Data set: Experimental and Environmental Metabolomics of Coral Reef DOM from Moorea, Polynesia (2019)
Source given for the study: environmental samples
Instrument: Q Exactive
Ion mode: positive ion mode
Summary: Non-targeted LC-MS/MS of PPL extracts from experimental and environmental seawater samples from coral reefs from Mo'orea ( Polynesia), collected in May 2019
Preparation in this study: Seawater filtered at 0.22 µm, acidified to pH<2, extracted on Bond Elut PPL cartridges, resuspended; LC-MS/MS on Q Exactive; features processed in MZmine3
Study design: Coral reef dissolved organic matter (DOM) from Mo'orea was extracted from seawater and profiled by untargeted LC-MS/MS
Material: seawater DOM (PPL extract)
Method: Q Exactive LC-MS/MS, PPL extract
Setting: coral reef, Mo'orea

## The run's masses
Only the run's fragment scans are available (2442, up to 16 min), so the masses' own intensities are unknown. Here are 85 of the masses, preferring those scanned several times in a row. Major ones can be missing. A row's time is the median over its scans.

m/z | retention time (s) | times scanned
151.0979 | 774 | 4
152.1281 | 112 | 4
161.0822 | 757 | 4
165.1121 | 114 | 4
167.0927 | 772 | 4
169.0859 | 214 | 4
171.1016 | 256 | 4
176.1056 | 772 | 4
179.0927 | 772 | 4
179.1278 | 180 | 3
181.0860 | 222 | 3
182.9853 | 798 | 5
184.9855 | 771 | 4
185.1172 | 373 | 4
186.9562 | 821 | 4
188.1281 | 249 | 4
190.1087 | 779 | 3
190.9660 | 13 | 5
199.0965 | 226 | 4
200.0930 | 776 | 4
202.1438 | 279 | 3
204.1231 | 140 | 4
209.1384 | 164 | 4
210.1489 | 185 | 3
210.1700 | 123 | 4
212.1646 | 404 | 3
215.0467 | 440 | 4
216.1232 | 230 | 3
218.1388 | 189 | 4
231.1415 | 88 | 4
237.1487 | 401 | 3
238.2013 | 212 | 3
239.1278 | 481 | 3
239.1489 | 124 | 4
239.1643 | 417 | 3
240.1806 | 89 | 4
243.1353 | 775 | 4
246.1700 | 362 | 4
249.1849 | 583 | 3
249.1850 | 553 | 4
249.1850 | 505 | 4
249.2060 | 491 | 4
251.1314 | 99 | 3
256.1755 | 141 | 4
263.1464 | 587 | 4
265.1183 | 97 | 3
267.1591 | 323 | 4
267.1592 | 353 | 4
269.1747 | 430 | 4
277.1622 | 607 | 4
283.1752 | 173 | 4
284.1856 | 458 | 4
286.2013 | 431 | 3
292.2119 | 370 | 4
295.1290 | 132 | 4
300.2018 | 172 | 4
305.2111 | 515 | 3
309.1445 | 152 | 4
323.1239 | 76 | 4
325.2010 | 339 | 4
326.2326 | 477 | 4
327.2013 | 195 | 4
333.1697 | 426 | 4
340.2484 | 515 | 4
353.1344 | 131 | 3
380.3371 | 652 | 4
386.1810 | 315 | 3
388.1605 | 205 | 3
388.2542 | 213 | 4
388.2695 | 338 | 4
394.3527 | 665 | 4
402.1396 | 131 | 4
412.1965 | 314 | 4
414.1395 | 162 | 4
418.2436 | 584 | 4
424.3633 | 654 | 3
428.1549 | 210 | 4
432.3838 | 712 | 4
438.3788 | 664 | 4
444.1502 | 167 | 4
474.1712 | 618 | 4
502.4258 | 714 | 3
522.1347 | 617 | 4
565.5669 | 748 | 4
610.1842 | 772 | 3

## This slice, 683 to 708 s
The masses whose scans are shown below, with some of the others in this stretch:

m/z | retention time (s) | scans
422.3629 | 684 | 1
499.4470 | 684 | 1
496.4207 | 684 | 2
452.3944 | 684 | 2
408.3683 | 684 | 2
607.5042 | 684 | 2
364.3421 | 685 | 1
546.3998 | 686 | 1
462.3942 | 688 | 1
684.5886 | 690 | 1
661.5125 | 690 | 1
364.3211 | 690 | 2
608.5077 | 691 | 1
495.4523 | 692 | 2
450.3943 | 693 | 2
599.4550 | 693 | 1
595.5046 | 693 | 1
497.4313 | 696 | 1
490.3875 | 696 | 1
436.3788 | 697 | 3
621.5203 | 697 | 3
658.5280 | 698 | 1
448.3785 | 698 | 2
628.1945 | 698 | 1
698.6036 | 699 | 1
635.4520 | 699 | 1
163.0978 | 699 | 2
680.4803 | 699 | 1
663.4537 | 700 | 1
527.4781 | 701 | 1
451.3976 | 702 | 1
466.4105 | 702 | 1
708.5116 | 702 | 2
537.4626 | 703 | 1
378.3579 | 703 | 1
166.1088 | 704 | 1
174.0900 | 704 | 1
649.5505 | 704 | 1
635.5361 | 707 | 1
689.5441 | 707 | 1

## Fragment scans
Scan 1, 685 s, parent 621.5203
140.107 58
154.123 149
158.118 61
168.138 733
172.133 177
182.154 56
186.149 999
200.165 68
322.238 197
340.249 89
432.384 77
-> Ion formula probably C37H69N2O5+. Estimated probability 0.89.
Peak formulas, by exact mass: 140.107 C8H14NO+; 154.123 C9H16NO+; 158.118 C8H16NO2+; 168.138 C10H18NO+; 172.133 C9H18NO2+; 182.154 C11H20NO+; 186.149 C10H20NO2+; 200.165 C11H22NO2+; 322.238 C19H32NO3+; 340.249 C19H34NO4+; 432.384 C28H50NO2+

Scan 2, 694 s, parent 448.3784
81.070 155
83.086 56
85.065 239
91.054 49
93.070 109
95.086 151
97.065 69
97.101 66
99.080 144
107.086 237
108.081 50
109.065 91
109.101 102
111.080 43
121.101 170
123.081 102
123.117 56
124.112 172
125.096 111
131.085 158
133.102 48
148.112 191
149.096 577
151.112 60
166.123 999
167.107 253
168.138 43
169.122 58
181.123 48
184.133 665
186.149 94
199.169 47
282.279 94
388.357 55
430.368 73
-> Ion formula C28H50NO3+; adduct and structure open. Estimated probability 0.99.
Peak formulas, by exact mass: 81.070 C6H9+; 83.086 C6H11+; 85.065 C5H9O+; 91.054 C7H7+; 93.070 C7H9+; 95.086 C7H11+; 97.065 C6H9O+; 97.101 C7H13+; 99.080 C6H11O+; 107.086 C8H11+; 108.081 C7H10N+; 109.065 C7H9O+; 109.101 C8H13+; 111.080 C7H11O+; 121.101 C9H13+; 123.081 C8H11O+; 123.117 C9H15+; 124.112 C8H14N+; 125.096 C8H13O+; 131.085 C10H11+; 133.102 C10H13+; 148.112 C10H14N+; 149.096 C10H13O+; 151.112 C10H15O+; 166.123 C10H16NO+; 167.107 C10H15O2+; 168.138 C10H18NO+; 169.122 C10H17O2+; 181.123 C11H17O2+; 184.133 C10H18NO2+; 186.149 C10H20NO2+; 199.169 C12H23O2+; 282.279 C18H36NO+; 388.357 C26H46NO+ loss of C2H4O2; 430.368 C28H48NO2+ loss of H2O

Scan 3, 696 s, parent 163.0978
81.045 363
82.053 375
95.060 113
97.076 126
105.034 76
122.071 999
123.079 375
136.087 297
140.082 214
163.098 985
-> Ion formula C8H11N4+; adduct and structure open. Estimated probability 1.00.
Peak formulas, by exact mass: 81.045 C4H5N2+ loss of C4H6N2; 95.060 C5H7N2+ loss of C3H4N2; 97.076 C5H9N2+ loss of C3H2N2; 122.071 C6H8N3+ loss of C2H3N; 123.079 C6H9N3+•; 136.087 C7H10N3+ loss of HCN; 163.098 C8H11N4+ (precursor)

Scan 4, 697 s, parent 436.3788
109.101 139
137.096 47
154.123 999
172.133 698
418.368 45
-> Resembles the [M+H]+ spectrum of FA 18:1 amide of gamma-aminobutyric acid (m/z 368.3159); the precursor differs by +C5H8. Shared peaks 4, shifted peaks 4. Likely C27H49NO3, observed as [M+H]+. Treat the relationship as a lead only.
Peak formulas, by exact mass: 109.101 C8H13+; 137.096 C9H13O+; 154.123 C9H16NO+; 172.133 C9H18NO2+

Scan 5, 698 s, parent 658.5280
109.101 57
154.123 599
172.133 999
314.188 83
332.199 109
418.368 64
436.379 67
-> By mass alone: 172.133 C9H18NO2+, 154.123 C9H16NO+, 109.101 C8H13+. Formula: undetermined. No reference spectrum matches.

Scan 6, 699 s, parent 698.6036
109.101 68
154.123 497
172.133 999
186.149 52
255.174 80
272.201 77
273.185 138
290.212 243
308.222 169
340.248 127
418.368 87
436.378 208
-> By mass alone: 172.133 C9H18NO2+, 154.123 C9H16NO+, 109.101 C8H13+. Ranked ion formulas (unconfirmed): C40H80N3O6+ 0.28. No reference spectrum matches.

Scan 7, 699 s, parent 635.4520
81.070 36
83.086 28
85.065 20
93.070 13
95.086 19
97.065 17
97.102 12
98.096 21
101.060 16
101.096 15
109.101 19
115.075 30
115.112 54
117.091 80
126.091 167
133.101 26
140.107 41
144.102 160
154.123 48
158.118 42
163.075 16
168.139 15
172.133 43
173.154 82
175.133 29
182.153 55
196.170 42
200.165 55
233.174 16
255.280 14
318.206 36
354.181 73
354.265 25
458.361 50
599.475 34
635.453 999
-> Precursor loses HCl to 599.475. By mass alone: 173.154 C10H21O2+, 172.133 C9H18NO2+, 158.118 C8H16NO2+, 154.123 C9H16NO+, 144.102 C7H14NO2+, 140.107 C8H14NO+, 133.101 C10H13+, 126.091 C7H12NO+, 117.091 C6H13O2+, 115.112 C7H15O+, 115.075 C6H11O2+, 109.101 C8H13+, 101.096 C6H13O+, 101.060 C5H9O2+, 98.096 C6H12N+, 97.102 C7H13+, 97.065 C6H9O+, 95.086 C7H11+, 93.070 C7H9+, 85.065 C5H9O+, 83.086 C6H11+, 81.070 C6H9+. Formula: undetermined. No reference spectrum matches.

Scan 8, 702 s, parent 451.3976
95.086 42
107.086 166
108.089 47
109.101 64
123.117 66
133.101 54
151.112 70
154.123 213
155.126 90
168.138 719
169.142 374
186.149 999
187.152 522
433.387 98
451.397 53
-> Ion formula C28H52NO3+; adduct and structure open. The selected precursor is its M+1 isotope peak. Estimated probability 0.95.

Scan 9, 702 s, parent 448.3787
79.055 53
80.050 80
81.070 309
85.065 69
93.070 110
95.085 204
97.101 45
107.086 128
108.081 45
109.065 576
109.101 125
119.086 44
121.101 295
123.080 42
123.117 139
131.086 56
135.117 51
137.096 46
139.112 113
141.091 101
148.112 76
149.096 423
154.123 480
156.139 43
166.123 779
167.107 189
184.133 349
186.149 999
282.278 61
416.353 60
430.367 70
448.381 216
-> Ion formula C28H50NO3+; adduct and structure open. Estimated probability 1.00.
Peak formulas, by exact mass: 79.055 C6H7+; 80.050 C5H6N+; 81.070 C6H9+; 85.065 C5H9O+; 93.070 C7H9+; 95.085 C7H11+; 97.101 C7H13+; 107.086 C8H11+; 108.081 C7H10N+; 109.065 C7H9O+; 109.101 C8H13+; 119.086 C9H11+; 121.101 C9H13+; 123.080 C8H11O+; 123.117 C9H15+; 131.086 C10H11+; 135.117 C10H15+; 137.096 C9H13O+; 139.112 C9H15O+; 141.091 C8H13O2+; 148.112 C10H14N+; 149.096 C10H13O+; 154.123 C9H16NO+; 156.139 C9H18NO+; 166.123 C10H16NO+; 167.107 C10H15O2+; 184.133 C10H18NO2+; 186.149 C10H20NO2+; 416.353 C27H46NO2+ loss of CH4O; 430.367 C28H48NO2+ loss of H2O; 448.381 C28H50NO3+ (precursor)

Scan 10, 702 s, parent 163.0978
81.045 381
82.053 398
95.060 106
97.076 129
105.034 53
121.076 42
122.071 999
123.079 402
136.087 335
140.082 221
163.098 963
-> Ion formula C8H11N4+; adduct and structure open. Estimated probability 1.00.
Peak formulas, by exact mass: 81.045 C4H5N2+ loss of C4H6N2; 95.060 C5H7N2+ loss of C3H4N2; 97.076 C5H9N2+ loss of C3H2N2; 121.076 C7H9N2+ loss of CH2N2; 122.071 C6H8N3+ loss of C2H3N; 123.079 C6H9N3+•; 136.087 C7H10N3+ loss of HCN; 163.098 C8H11N4+ (precursor)

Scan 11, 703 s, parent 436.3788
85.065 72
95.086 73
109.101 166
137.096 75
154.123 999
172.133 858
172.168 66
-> Level 3: related to FA 18:1 amide of gamma-aminobutyric acid, with +C5H8 (+68.0626 Da). (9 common, 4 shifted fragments) That gives C27H49NO3 ([M+H]+). Treat the relationship as a lead only.
Peak formulas, by exact mass: 95.086 C7H11+; 109.101 C8H13+; 154.123 C9H16NO+; 172.133 C9H18NO2+

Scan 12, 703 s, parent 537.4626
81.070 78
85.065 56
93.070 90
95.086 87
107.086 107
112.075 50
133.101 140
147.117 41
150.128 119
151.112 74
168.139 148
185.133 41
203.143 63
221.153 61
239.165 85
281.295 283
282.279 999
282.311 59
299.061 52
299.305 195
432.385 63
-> Ion formula probably C32H61N2O4+. Estimated probability 0.54.
Peak formulas, by exact mass: 81.070 C6H9+; 85.065 C5H9O+; 93.070 C7H9+; 95.086 C7H11+; 107.086 C8H11+; 112.075 C6H10NO+; 133.101 C10H13+; 147.117 C11H15+; 150.128 C10H16N+; 151.112 C10H15O+; 168.139 C10H18NO+; 185.133 C14H17+; 203.143 C14H19O+; 221.153 C14H21O2+; 239.165 C14H23O3+; 281.295 C18H37N2+; 282.279 C18H36NO+; 299.305 C18H39N2O+

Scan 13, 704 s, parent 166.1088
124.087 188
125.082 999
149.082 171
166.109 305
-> Ion formula C7H12N5+; adduct and structure open. Estimated probability 1.00.
Peak formulas, by exact mass: 124.087 C6H10N3+ loss of CH2N2; 125.082 C5H9N4+ loss of C2H3N; 149.082 C7H9N4+ loss of NH3; 166.109 C7H12N5+ (precursor)

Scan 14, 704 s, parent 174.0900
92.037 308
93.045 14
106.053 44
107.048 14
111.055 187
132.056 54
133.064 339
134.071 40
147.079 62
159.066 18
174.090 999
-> Precursor loses HCN to 147.079. By mass alone: 159.066 C8H7N4+, 134.071 C7H8N3+, 132.056 C7H6N3+. Formula: undetermined. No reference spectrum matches.

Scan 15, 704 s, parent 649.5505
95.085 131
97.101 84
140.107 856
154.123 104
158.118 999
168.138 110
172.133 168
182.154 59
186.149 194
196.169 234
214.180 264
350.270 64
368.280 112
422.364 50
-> By mass alone: 172.133 C9H18NO2+, 168.138 C10H18NO+, 158.118 C8H16NO2+, 154.123 C9H16NO+, 140.107 C8H14NO+, 97.101 C7H13+, 95.085 C7H11+. Ranked ion formulas (unconfirmed): C39H73N2O5+ 0.43. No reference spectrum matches.

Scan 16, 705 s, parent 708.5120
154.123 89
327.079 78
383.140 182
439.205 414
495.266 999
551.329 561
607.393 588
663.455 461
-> Reads as siloxane background ion. A better scan would help confirm this. Estimated probability 0.93.

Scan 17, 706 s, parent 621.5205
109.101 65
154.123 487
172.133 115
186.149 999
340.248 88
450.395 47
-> Ion formula probably C37H69N2O5+. Estimated probability 0.56.
Peak formulas, by exact mass: 109.101 C8H13+; 154.123 C9H16NO+; 172.133 C9H18NO2+; 186.149 C10H20NO2+; 340.248 C19H34NO4+; 450.395 C28H52NO3+

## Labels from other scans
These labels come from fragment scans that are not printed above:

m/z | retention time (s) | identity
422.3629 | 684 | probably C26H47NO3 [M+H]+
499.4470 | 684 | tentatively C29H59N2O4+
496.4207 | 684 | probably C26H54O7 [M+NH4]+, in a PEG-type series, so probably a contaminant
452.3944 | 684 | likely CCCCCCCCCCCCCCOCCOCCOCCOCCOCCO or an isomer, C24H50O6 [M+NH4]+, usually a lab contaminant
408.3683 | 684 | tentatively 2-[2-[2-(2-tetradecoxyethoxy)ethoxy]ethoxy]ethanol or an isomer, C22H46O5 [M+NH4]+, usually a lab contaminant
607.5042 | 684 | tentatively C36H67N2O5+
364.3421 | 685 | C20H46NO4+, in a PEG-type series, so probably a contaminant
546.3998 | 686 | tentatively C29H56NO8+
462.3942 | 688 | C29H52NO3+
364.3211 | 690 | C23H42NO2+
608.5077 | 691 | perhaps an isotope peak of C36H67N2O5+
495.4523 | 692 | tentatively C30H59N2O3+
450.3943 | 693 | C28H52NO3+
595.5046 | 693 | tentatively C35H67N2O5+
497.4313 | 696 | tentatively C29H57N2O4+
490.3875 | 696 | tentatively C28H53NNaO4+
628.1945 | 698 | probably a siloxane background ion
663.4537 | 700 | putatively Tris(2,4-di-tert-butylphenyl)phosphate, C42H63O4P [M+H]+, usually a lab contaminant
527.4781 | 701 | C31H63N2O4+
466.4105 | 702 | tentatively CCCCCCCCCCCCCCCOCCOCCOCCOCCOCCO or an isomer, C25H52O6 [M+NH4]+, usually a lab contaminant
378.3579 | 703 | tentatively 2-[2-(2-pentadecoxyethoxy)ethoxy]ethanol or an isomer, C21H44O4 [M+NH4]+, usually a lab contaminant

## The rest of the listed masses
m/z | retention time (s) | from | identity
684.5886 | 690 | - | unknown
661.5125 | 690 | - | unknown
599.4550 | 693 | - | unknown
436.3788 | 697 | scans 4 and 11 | probably C27H49NO3 [M+H]+
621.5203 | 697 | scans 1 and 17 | tentatively C37H69N2O5+
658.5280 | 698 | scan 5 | unknown
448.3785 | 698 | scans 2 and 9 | C28H50NO3+
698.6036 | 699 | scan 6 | unknown
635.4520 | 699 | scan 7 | unknown
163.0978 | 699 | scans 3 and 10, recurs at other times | C8H11N4+ (perhaps background, or a peak's tail)
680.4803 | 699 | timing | probably [M+NH4]+ of the molecule that gives 663.4537 (putatively Tris(2,4-di-tert-butylphenyl)phosphate), usually a lab contaminant
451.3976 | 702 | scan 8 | perhaps an isotope peak of C28H52NO3+
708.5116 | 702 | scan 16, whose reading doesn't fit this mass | unknown
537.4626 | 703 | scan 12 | tentatively C32H61N2O4+
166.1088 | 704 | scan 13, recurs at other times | C7H12N5+ (perhaps background, or a peak's tail)
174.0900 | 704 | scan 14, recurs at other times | unknown (perhaps background, or a peak's tail)
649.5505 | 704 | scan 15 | unknown
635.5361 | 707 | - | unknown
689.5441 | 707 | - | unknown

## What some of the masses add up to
- At 700 s, 2 masses probably come from one molecule, putatively Tris(2,4-di-tert-butylphenyl)phosphate (C42H63O4P), usually a lab contaminant: 663.4537 [M+H]+ and 680.4803 [M+NH4]+.